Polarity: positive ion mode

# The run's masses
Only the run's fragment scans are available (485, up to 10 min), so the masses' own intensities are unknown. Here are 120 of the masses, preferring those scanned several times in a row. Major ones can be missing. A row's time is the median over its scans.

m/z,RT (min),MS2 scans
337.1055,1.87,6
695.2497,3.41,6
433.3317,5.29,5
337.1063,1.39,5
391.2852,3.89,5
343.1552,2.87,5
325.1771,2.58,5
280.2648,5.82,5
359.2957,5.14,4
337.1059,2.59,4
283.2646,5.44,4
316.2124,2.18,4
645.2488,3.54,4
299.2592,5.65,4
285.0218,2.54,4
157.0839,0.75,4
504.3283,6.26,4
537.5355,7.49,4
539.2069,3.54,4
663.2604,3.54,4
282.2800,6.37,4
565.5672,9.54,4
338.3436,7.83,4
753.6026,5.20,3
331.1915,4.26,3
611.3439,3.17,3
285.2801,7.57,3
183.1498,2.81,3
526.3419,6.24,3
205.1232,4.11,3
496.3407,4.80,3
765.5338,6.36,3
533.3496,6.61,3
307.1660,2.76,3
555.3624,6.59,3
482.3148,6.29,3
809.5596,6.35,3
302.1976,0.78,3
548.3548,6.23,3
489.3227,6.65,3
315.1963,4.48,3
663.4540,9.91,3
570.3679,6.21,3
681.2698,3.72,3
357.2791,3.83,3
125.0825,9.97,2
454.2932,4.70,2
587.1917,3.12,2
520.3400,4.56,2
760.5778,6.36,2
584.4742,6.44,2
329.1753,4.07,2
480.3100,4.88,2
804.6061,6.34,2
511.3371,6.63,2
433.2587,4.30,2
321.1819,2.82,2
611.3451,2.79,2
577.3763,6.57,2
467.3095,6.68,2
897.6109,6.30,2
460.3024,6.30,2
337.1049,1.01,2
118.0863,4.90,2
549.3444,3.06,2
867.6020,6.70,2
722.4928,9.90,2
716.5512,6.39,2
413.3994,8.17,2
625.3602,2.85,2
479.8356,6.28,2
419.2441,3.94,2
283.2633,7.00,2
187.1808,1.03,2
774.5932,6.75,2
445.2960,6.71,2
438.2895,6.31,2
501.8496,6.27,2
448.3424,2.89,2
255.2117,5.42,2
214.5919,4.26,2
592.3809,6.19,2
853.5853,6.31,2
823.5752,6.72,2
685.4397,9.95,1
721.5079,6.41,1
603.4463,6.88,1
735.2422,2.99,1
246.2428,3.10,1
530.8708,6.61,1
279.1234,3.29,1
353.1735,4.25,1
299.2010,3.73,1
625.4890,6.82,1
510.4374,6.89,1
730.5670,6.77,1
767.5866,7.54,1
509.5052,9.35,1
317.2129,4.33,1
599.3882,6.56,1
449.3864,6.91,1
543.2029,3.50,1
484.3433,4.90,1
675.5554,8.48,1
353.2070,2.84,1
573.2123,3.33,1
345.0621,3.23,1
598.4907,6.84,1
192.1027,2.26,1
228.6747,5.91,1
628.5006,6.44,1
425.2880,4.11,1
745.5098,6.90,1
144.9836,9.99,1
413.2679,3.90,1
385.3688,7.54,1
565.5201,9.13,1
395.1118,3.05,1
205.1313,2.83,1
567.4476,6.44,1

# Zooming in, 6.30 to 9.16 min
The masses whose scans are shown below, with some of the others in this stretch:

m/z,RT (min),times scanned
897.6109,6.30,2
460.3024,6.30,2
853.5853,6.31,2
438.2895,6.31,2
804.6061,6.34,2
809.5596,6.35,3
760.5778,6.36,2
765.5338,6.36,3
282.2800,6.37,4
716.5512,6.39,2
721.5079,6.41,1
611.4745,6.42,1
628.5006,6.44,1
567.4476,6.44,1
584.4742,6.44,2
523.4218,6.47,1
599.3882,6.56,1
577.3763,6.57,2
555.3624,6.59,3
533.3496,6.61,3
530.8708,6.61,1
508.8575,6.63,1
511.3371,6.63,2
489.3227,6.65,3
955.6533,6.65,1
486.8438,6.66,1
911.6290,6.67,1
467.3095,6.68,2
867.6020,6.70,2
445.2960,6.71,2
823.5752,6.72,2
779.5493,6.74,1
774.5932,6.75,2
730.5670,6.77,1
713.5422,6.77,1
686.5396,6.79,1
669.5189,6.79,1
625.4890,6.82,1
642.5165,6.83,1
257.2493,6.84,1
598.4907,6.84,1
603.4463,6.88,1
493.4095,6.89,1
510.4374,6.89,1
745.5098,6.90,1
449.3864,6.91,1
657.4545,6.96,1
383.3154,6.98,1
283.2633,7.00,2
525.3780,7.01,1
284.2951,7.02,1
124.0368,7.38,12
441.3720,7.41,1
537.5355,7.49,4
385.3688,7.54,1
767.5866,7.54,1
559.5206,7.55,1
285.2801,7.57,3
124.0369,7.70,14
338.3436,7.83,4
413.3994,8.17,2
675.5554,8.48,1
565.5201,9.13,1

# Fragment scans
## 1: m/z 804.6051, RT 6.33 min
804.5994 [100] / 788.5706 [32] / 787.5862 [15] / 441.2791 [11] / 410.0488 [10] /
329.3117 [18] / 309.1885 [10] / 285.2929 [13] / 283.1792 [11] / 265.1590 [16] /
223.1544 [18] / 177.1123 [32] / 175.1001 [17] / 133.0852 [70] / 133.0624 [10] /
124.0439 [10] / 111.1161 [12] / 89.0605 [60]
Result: Tentative composition C40H86NO14+. Estimated probability 0.59.
Annotated peaks:
- 89.0605: C4H9O2+
- 111.1161: C8H15+
- 133.0852: C6H13O3+
- 175.1001: C11H13NO+•
- 177.1123: C8H17O4+
- 223.1544: C10H23O5+
- 265.1590: C19H21O+
- 283.1792: C15H25NO4+•
- 309.1885: C14H29O7+
- 788.5706: C39H82NO14+
- 804.5994: C40H86NO14+ (precursor)

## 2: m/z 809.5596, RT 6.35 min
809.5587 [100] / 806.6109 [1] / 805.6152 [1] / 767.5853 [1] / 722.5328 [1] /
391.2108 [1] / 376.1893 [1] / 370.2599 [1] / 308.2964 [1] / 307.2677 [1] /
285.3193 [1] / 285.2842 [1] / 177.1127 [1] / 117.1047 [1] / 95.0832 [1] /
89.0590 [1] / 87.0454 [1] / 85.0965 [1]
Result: Tentative composition C40H82NaO14+. This ion alone may not settle the call.

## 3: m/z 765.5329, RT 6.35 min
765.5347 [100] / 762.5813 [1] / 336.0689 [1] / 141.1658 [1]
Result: Tentative composition C38H78NaO13+. This ion alone may not settle the call.

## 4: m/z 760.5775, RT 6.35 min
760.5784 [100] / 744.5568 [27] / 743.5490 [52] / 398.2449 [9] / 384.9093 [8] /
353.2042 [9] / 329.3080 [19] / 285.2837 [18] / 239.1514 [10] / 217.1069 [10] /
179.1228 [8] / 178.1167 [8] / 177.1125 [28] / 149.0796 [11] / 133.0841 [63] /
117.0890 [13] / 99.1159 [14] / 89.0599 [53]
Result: Tentative composition C38H82NO13+. Estimated probability 0.76.
Annotated peaks:
- 89.0599: C4H9O2+
- 99.1159: C7H15+
- 149.0796: C6H13O4+
- 177.1125: C8H17O4+
- 217.1069: C10H17O5+
- 239.1514: C13H21NO3+•
- 329.3080: C23H39N+•
- 743.5490: C38H79O13+
- 760.5784: C38H82NO13+ (precursor)

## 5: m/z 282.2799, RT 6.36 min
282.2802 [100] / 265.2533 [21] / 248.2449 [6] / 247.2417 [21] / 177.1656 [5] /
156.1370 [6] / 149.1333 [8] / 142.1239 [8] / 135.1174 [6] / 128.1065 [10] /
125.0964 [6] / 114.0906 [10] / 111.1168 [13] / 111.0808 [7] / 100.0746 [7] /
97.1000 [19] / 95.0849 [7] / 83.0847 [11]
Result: A weak lead: FA 18:1 amide, C18H35NO, [M+H]+. Estimated probability 0.52.
Annotated peaks:
- 83.0847: C6H11+
- 95.0849: C7H11+
- 97.1000: C7H13+
- 100.0746: C5H10NO+
- 111.0808: C7H11O+
- 111.1168: C8H15+
- 114.0906: C6H12NO+
- 125.0964: C8H13O+
- 128.1065: C7H14NO+
- 135.1174: C10H15+
- 149.1333: C11H17+
- 156.1370: C9H18NO+
- 247.2417: C18H31+
- 265.2533: C18H33O+
- 282.2802: C18H36NO+ (precursor)

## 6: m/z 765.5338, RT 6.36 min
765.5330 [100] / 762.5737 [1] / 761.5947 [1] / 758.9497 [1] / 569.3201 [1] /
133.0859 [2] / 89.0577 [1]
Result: Tentative composition C38H78NaO13+. This ion alone may not settle the call.

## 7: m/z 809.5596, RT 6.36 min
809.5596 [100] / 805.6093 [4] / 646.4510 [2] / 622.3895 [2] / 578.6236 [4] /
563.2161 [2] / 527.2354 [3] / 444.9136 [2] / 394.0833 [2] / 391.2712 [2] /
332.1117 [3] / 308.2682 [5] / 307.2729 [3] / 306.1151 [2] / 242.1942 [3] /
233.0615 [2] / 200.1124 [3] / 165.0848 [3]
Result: Tentative composition C40H82NaO14+. This ion alone may not settle the call.

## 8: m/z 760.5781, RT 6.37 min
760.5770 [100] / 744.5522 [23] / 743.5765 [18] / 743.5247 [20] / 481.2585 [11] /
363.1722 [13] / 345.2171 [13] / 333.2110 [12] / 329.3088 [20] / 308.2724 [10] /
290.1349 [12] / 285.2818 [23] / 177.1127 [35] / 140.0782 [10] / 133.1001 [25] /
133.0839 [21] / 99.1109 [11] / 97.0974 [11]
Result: Tentative composition C38H82NO13+.

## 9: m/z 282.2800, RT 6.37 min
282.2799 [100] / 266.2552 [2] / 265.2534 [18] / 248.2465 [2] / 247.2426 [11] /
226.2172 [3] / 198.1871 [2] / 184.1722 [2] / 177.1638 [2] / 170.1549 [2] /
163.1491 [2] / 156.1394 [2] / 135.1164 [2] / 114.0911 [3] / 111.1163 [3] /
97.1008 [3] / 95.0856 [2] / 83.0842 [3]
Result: A weak lead: FA 18:1 amide, C18H35NO, [M+H]+. Estimated probability 0.57.
Annotated peaks:
- 95.0856: C7H11+
- 97.1008: C7H13+
- 111.1163: C8H15+
- 114.0911: C6H12NO+
- 135.1164: C10H15+
- 170.1549: C10H20NO+
- 226.2172: C14H28NO+
- 247.2426: C18H31+
- 265.2534: C18H33O+
- 282.2799: C18H36NO+ (precursor)

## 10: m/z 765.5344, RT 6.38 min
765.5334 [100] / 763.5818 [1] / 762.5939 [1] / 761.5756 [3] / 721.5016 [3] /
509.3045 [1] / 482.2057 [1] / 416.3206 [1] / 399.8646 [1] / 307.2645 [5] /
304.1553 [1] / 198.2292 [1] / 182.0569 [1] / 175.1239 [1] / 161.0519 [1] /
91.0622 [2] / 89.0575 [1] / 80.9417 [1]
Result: Tentative composition C38H78NaO13+. This ion alone may not settle the call.

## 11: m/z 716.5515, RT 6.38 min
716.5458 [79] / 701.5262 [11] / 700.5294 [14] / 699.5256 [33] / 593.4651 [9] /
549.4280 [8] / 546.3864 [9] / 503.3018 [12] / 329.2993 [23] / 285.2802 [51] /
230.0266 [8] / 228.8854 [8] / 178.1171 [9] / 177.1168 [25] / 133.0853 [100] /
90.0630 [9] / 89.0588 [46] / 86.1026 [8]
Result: Ion C36H78NO12+, likely [M+NH4]+ of C36H74O12; structure open. Estimated probability 0.88. Class: Organooxygen compounds. A better scan would help confirm this.
Annotated peaks:
- 89.0588: C4H9O2+
- 133.0853: C6H13O3+
- 285.2802: C18H37O2+
- 699.5256: C36H75O12+
- 716.5458: C36H78NO12+ (precursor)
Chance of each structure for C36H74O12 [M+NH4]+:
- CCCCCCCCCCCCCCOCCOCCOCCOCCOCCOCCOCCOCCOCCOCCOCCO: 0.36
- not listed: 0.64

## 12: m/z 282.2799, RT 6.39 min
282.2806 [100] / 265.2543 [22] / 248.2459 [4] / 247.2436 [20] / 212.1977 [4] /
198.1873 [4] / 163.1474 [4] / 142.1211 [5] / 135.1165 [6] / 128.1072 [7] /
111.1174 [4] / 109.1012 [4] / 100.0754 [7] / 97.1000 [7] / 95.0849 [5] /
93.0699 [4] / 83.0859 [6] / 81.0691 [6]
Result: Ion formula C18H36NO+; adduct and structure open. A better scan would help confirm this.

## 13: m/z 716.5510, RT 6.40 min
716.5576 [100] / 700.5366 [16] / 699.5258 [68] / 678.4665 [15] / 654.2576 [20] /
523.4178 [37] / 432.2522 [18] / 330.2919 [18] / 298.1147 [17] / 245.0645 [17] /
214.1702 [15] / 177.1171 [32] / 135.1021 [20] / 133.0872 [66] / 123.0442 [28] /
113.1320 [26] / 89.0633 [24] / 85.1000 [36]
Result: Precursor loses NH3 to 699.5258. Low-mass fragments fit 135.1021 C6H15O3+, 113.1320 C8H17+, 85.1000 C6H13+.

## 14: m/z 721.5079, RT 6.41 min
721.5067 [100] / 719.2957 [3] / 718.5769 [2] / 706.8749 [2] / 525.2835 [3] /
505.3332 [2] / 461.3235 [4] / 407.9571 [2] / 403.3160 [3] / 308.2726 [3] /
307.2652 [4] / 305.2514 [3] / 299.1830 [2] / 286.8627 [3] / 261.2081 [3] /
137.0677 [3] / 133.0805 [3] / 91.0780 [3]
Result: Elutes with scan 11, and together they fit one molecule, C36H74O12, as [M+NH4]+ there and [M+Na]+ here. So this ion is probably C36H74NaO12+.

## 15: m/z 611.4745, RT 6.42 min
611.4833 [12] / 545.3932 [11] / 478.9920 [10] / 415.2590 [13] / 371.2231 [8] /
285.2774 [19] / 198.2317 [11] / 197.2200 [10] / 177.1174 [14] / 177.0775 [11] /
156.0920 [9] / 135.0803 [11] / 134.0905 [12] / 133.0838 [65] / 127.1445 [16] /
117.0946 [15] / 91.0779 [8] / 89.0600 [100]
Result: Tentatively CCCCCCCCCCCCCCOCCOCCOCCOCCOCCOCCOCCOCCOCCO or a related isomer (C32H66O10, [M+H]+).

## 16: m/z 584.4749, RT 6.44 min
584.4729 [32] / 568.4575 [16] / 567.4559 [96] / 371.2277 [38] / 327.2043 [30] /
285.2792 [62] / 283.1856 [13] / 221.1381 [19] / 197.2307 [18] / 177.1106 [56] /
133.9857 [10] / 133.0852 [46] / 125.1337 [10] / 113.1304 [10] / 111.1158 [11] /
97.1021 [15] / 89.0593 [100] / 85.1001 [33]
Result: Ion C30H66NO9+, likely [M+NH4]+ of C30H62O9; structure open. A better scan would help confirm this. Estimated probability 0.76.
Annotated peaks:
- 85.1001: C6H13+
- 89.0593: C4H9O2+
- 97.1021: C7H13+
- 111.1158: C8H15+
- 133.0852: C6H13O3+
- 221.1381: C10H21O5+
- 285.2792: C18H37O2+
- 371.2277: C16H35O9+
- 584.4729: C30H66NO9+ (precursor)
Chance of each structure for C30H62O9 [M+NH4]+:
- CCCCCCCCCCCCCCOCCOCCOCCOCCOCCOCCOCCOCCO: 0.35
- CCCCCCCCOCCOCCOCCOCCOCCOCCOCCOCCOCCCCCC: 0.05
- CCCCCCCOCCOCCOCCOCCOCCOCCOCCOCCOCCCCCCC: 0.05
- not listed: 0.55

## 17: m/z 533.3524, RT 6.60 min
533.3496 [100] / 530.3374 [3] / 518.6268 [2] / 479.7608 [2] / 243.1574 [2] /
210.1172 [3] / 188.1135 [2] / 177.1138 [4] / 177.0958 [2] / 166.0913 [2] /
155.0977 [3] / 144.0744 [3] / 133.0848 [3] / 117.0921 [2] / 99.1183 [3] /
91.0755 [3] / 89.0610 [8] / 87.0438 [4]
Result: Low-mass fragments fit 91.0755 C4H11O2+, 87.0438 C4H7O2+.

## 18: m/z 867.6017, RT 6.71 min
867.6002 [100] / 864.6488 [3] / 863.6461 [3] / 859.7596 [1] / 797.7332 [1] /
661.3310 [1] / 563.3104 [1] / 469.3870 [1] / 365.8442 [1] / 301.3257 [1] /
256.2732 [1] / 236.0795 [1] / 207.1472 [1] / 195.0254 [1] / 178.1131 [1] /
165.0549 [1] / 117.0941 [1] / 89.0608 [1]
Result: Not annotated.

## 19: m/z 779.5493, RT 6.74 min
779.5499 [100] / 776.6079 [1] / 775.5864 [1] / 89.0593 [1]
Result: Tentative composition C39H80NaO13+. This ion alone may not settle the call.

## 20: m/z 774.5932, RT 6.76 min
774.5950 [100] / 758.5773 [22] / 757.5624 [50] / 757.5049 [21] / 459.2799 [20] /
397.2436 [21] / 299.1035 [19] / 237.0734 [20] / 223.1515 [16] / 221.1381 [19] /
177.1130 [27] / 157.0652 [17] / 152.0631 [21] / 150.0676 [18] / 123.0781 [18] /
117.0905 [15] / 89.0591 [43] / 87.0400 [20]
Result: Tentative composition C39H84NO13+.

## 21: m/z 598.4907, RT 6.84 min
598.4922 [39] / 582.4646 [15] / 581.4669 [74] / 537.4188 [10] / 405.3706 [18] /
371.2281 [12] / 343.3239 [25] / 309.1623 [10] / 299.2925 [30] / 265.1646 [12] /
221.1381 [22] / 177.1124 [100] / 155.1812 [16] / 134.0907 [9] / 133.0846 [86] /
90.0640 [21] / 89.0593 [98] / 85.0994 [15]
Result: Ion formula C31H68NO9+; adduct and structure open. A better scan would help confirm this.

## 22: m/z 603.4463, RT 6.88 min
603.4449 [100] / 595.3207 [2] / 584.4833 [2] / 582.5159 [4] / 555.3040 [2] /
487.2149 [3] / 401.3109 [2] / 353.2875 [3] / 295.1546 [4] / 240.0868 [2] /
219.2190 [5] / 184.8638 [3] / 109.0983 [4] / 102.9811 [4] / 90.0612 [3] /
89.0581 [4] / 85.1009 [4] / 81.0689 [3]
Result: Tentative composition C31H64NaO9+. This ion alone may not settle the call.

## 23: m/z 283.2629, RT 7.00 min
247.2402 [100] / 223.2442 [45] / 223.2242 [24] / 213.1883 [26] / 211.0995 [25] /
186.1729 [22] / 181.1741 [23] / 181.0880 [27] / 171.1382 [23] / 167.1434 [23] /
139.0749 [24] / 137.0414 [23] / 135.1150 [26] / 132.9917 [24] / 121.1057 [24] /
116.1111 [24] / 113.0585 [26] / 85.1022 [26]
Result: Ion formula C18H35O2+; adduct and structure open. Some main peaks are unassigned, so the spectrum may be mixed.

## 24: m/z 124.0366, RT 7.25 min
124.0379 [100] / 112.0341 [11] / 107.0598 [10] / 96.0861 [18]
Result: Tentative composition C4H7NNaO2+. A better scan would help confirm this.

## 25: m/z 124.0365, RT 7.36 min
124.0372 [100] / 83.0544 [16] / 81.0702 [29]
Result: Tentative composition C4H7NNaO2+. A better scan would help confirm this.

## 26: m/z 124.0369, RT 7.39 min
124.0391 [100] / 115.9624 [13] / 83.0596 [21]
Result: Tentative composition C4H7NNaO2+. A better scan would help confirm this.

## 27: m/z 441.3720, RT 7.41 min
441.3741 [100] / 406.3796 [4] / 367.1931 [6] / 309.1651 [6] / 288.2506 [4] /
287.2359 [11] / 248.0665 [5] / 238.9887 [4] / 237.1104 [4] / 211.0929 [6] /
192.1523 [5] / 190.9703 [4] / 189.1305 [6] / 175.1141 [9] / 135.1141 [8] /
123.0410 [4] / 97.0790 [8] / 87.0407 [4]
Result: Tentative composition C30H49O2+.

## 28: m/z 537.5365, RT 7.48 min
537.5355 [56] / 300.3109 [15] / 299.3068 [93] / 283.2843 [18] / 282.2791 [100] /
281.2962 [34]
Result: Tentatively N-[2-(hexadecanoylamino)ethyl]hexadecanamide, CCCCCCCCCCCCCCCC(=O)NCCNC(=O)CCCCCCCCCCCCCCC or a related isomer (C34H68N2O2, [M+H]+). Estimated probability 0.66.
Annotated peaks:
- 281.2962: C18H37N2+
- 282.2791: C18H36NO+
- 299.3068: C18H39N2O+
- 537.5355: C34H69N2O2+ (precursor)

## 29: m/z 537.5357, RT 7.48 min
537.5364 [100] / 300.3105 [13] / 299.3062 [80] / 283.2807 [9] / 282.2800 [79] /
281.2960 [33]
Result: Tentatively N-[2-(hexadecanoylamino)ethyl]hexadecanamide, CCCCCCCCCCCCCCCC(=O)NCCNC(=O)CCCCCCCCCCCCCCC or a related isomer (C34H68N2O2, [M+H]+). Estimated probability 0.66. Class: Fatty Acyls.
Annotated peaks:
- 281.2960: C18H37N2+
- 282.2800: C18H36NO+
- 299.3062: C18H39N2O+
- 537.5364: C34H69N2O2+ (precursor)

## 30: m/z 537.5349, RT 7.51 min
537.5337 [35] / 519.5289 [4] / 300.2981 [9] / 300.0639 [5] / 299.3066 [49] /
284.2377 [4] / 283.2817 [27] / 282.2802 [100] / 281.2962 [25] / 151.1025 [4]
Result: Tentatively N-[2-(hexadecanoylamino)ethyl]hexadecanamide, CCCCCCCCCCCCCCCC(=O)NCCNC(=O)CCCCCCCCCCCCCCC or a related isomer (C34H68N2O2, [M+H]+). Estimated probability 0.69.
Annotated peaks:
- 281.2962: C18H37N2+
- 282.2802: C18H36NO+
- 299.3066: C18H39N2O+
- 537.5337: C34H69N2O2+ (precursor)

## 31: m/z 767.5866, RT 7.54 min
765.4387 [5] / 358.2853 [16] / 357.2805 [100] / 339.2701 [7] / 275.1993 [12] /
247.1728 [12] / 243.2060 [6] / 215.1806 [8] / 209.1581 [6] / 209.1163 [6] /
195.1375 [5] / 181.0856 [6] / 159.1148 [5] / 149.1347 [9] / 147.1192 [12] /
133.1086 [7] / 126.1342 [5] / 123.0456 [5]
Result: Tentative composition C48H79O7+. Estimated probability 0.78.
Annotated peaks:
- 181.0856: C10H13O3+
- 195.1375: C12H19O2+
- 209.1163: C12H17O3+
- 215.1806: C16H23+
- 275.1993: C18H27O2+
- 339.2701: C24H35O+
- 357.2805: C24H37O2+

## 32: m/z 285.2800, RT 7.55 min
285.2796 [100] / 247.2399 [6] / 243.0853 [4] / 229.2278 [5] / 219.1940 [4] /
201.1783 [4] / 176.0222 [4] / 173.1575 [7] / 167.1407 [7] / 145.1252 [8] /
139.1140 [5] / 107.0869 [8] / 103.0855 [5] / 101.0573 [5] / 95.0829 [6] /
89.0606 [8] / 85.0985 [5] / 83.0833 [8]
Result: Tentative composition C18H37O2+.

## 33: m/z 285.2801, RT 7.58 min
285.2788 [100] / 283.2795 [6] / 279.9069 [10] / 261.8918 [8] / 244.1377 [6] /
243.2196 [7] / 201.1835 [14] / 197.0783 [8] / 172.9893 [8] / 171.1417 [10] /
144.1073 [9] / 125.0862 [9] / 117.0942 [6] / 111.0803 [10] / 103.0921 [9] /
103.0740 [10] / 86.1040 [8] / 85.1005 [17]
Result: Tentative composition C18H37O2+.

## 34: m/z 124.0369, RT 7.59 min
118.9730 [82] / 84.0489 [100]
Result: Tentative composition C4H7NNaO2+. A better scan would help confirm this.

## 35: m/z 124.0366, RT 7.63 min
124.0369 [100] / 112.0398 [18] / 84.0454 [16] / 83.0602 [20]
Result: Tentative composition C4H7NNaO2+. A better scan would help confirm this.

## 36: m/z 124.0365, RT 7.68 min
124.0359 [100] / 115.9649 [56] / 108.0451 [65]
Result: Tentative composition C4H7NNaO2+. A better scan would help confirm this.

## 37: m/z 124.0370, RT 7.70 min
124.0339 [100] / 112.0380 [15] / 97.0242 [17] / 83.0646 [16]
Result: Tentative composition C4H7NNaO2+. A better scan would help confirm this.

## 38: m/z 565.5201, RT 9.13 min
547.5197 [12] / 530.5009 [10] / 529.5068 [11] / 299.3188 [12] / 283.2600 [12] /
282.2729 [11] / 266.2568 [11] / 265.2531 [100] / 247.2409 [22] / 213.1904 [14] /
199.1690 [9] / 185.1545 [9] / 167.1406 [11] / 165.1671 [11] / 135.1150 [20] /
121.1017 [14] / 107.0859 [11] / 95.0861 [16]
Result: Ion formula C36H69O4+; adduct and structure open. Estimated probability 0.97.
Annotated peaks:
- 95.0861: C7H11+
- 107.0859: C8H11+
- 121.1017: C9H13+
- 185.1545: C11H21O2+
- 199.1690: C12H23O2+
- 247.2409: C18H31+
- 265.2531: C18H33O+

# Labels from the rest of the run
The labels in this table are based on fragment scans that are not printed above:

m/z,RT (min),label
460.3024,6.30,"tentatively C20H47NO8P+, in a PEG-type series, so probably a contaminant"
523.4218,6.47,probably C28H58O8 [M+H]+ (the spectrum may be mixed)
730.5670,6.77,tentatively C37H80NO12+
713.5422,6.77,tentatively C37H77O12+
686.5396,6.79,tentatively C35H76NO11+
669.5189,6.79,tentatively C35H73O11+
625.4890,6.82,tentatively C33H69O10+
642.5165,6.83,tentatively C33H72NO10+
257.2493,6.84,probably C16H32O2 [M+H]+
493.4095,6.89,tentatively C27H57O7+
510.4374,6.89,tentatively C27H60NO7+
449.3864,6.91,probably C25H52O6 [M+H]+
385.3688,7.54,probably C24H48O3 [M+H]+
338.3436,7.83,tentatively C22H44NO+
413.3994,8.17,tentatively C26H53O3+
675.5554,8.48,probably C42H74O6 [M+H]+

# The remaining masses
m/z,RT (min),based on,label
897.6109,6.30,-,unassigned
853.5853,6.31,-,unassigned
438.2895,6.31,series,"probably a PEG-type polymer or detergent, in a series with steps of C2H4O"
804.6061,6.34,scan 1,tentatively C40H86NO14+
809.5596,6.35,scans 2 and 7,tentatively C40H82NaO14+
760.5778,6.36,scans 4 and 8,tentatively C38H82NO13+
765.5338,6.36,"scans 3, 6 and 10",tentatively C38H78NaO13+
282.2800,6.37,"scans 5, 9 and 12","tentatively FA 18:1 amide, C18H35NO [M+H]+, usually a lab contaminant"
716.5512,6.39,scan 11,probably C36H74O12 [M+NH4]+
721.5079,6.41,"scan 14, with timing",probably [M+Na]+ of the molecule that gives 716.5512 (C36H74O12)
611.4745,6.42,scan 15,"tentatively CCCCCCCCCCCCCCOCCOCCOCCOCCOCCOCCOCCOCCOCCO or an isomer, C32H66O10 [M+H]+, usually a lab contaminant"
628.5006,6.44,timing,"probably [M+NH4]+ of the molecule that gives 611.4745 (tentatively CCCCCCCCCCCCCCOCCOCCOCCOCCOCCOCCOCCOCCOCCO or an isomer), usually a lab contaminant"
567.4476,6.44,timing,probably [M+H]+ of the molecule that gives 584.4742 (C30H62O9)
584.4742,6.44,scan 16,probably C30H62O9 [M+NH4]+
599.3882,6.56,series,"probably a PEG-type polymer or detergent, in a series with steps of C2H4O"
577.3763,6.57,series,"probably a PEG-type polymer or detergent, in a series with steps of C2H4O"
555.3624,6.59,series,"probably a PEG-type polymer or detergent, in a series with steps of C2H4O"
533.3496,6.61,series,"probably a PEG-type polymer or detergent, in a series with steps of C2H4O"
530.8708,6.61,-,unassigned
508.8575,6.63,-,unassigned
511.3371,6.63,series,"probably a PEG-type polymer or detergent, in a series with steps of C2H4O"
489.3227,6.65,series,"probably a PEG-type polymer or detergent, in a series with steps of C2H4O"
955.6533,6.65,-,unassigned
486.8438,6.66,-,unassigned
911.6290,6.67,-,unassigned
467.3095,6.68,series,"probably a PEG-type polymer or detergent, in a series with steps of C2H4O"
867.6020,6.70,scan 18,unassigned
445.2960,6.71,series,"probably a PEG-type polymer or detergent, in a series with steps of C2H4O"
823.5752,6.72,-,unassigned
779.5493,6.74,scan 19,tentatively C39H80NaO13+
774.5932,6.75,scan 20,tentatively C39H84NO13+
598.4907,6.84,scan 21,probably C31H68NO9+
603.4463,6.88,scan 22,tentatively C31H64NaO9+
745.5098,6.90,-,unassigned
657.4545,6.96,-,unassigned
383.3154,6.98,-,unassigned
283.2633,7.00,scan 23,probably C18H35O2+ (the spectrum may be mixed)
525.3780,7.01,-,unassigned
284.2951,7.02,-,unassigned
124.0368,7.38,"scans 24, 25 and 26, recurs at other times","tentatively C4H7NNaO2+ (perhaps background, or a peak's tail)"
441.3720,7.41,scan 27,tentatively C30H49O2+
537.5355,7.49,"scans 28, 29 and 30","tentatively N-[2-(hexadecanoylamino)ethyl]hexadecanamide or an isomer, C34H68N2O2 [M+H]+, usually a lab contaminant"
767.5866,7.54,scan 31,tentatively C48H79O7+
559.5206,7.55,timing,"probably [M+Na]+ of the molecule that gives 537.5355 (tentatively N-[2-(hexadecanoylamino)ethyl]hexadecanamide or an isomer), usually a lab contaminant"
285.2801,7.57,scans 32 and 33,tentatively C18H37O2+
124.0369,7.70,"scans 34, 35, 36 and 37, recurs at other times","tentatively C4H7NNaO2+ (perhaps background, or a peak's tail)"
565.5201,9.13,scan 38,C36H69O4+

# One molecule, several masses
- At 6.39 min, 2 masses probably come from one molecule, C36H74O12: 716.5512 [M+NH4]+ and 721.5079 [M+Na]+.
- At 6.42 min, 2 masses probably come from one molecule, tentatively CCCCCCCCCCCCCCOCCOCCOCCOCCOCCOCCOCCOCCOCCO or an isomer (C32H66O10), usually a lab contaminant: 611.4745 [M+H]+ and 628.5006 [M+NH4]+.
- At 6.44 min, 2 masses probably come from one molecule, C30H62O9: 584.4742 [M+NH4]+ and 567.4476 [M+H]+.
- At 7.49 min, 2 masses probably come from one molecule, tentatively N-[2-(hexadecanoylamino)ethyl]hexadecanamide or an isomer (C34H68N2O2), usually a lab contaminant: 537.5355 [M+H]+ and 559.5206 [M+Na]+.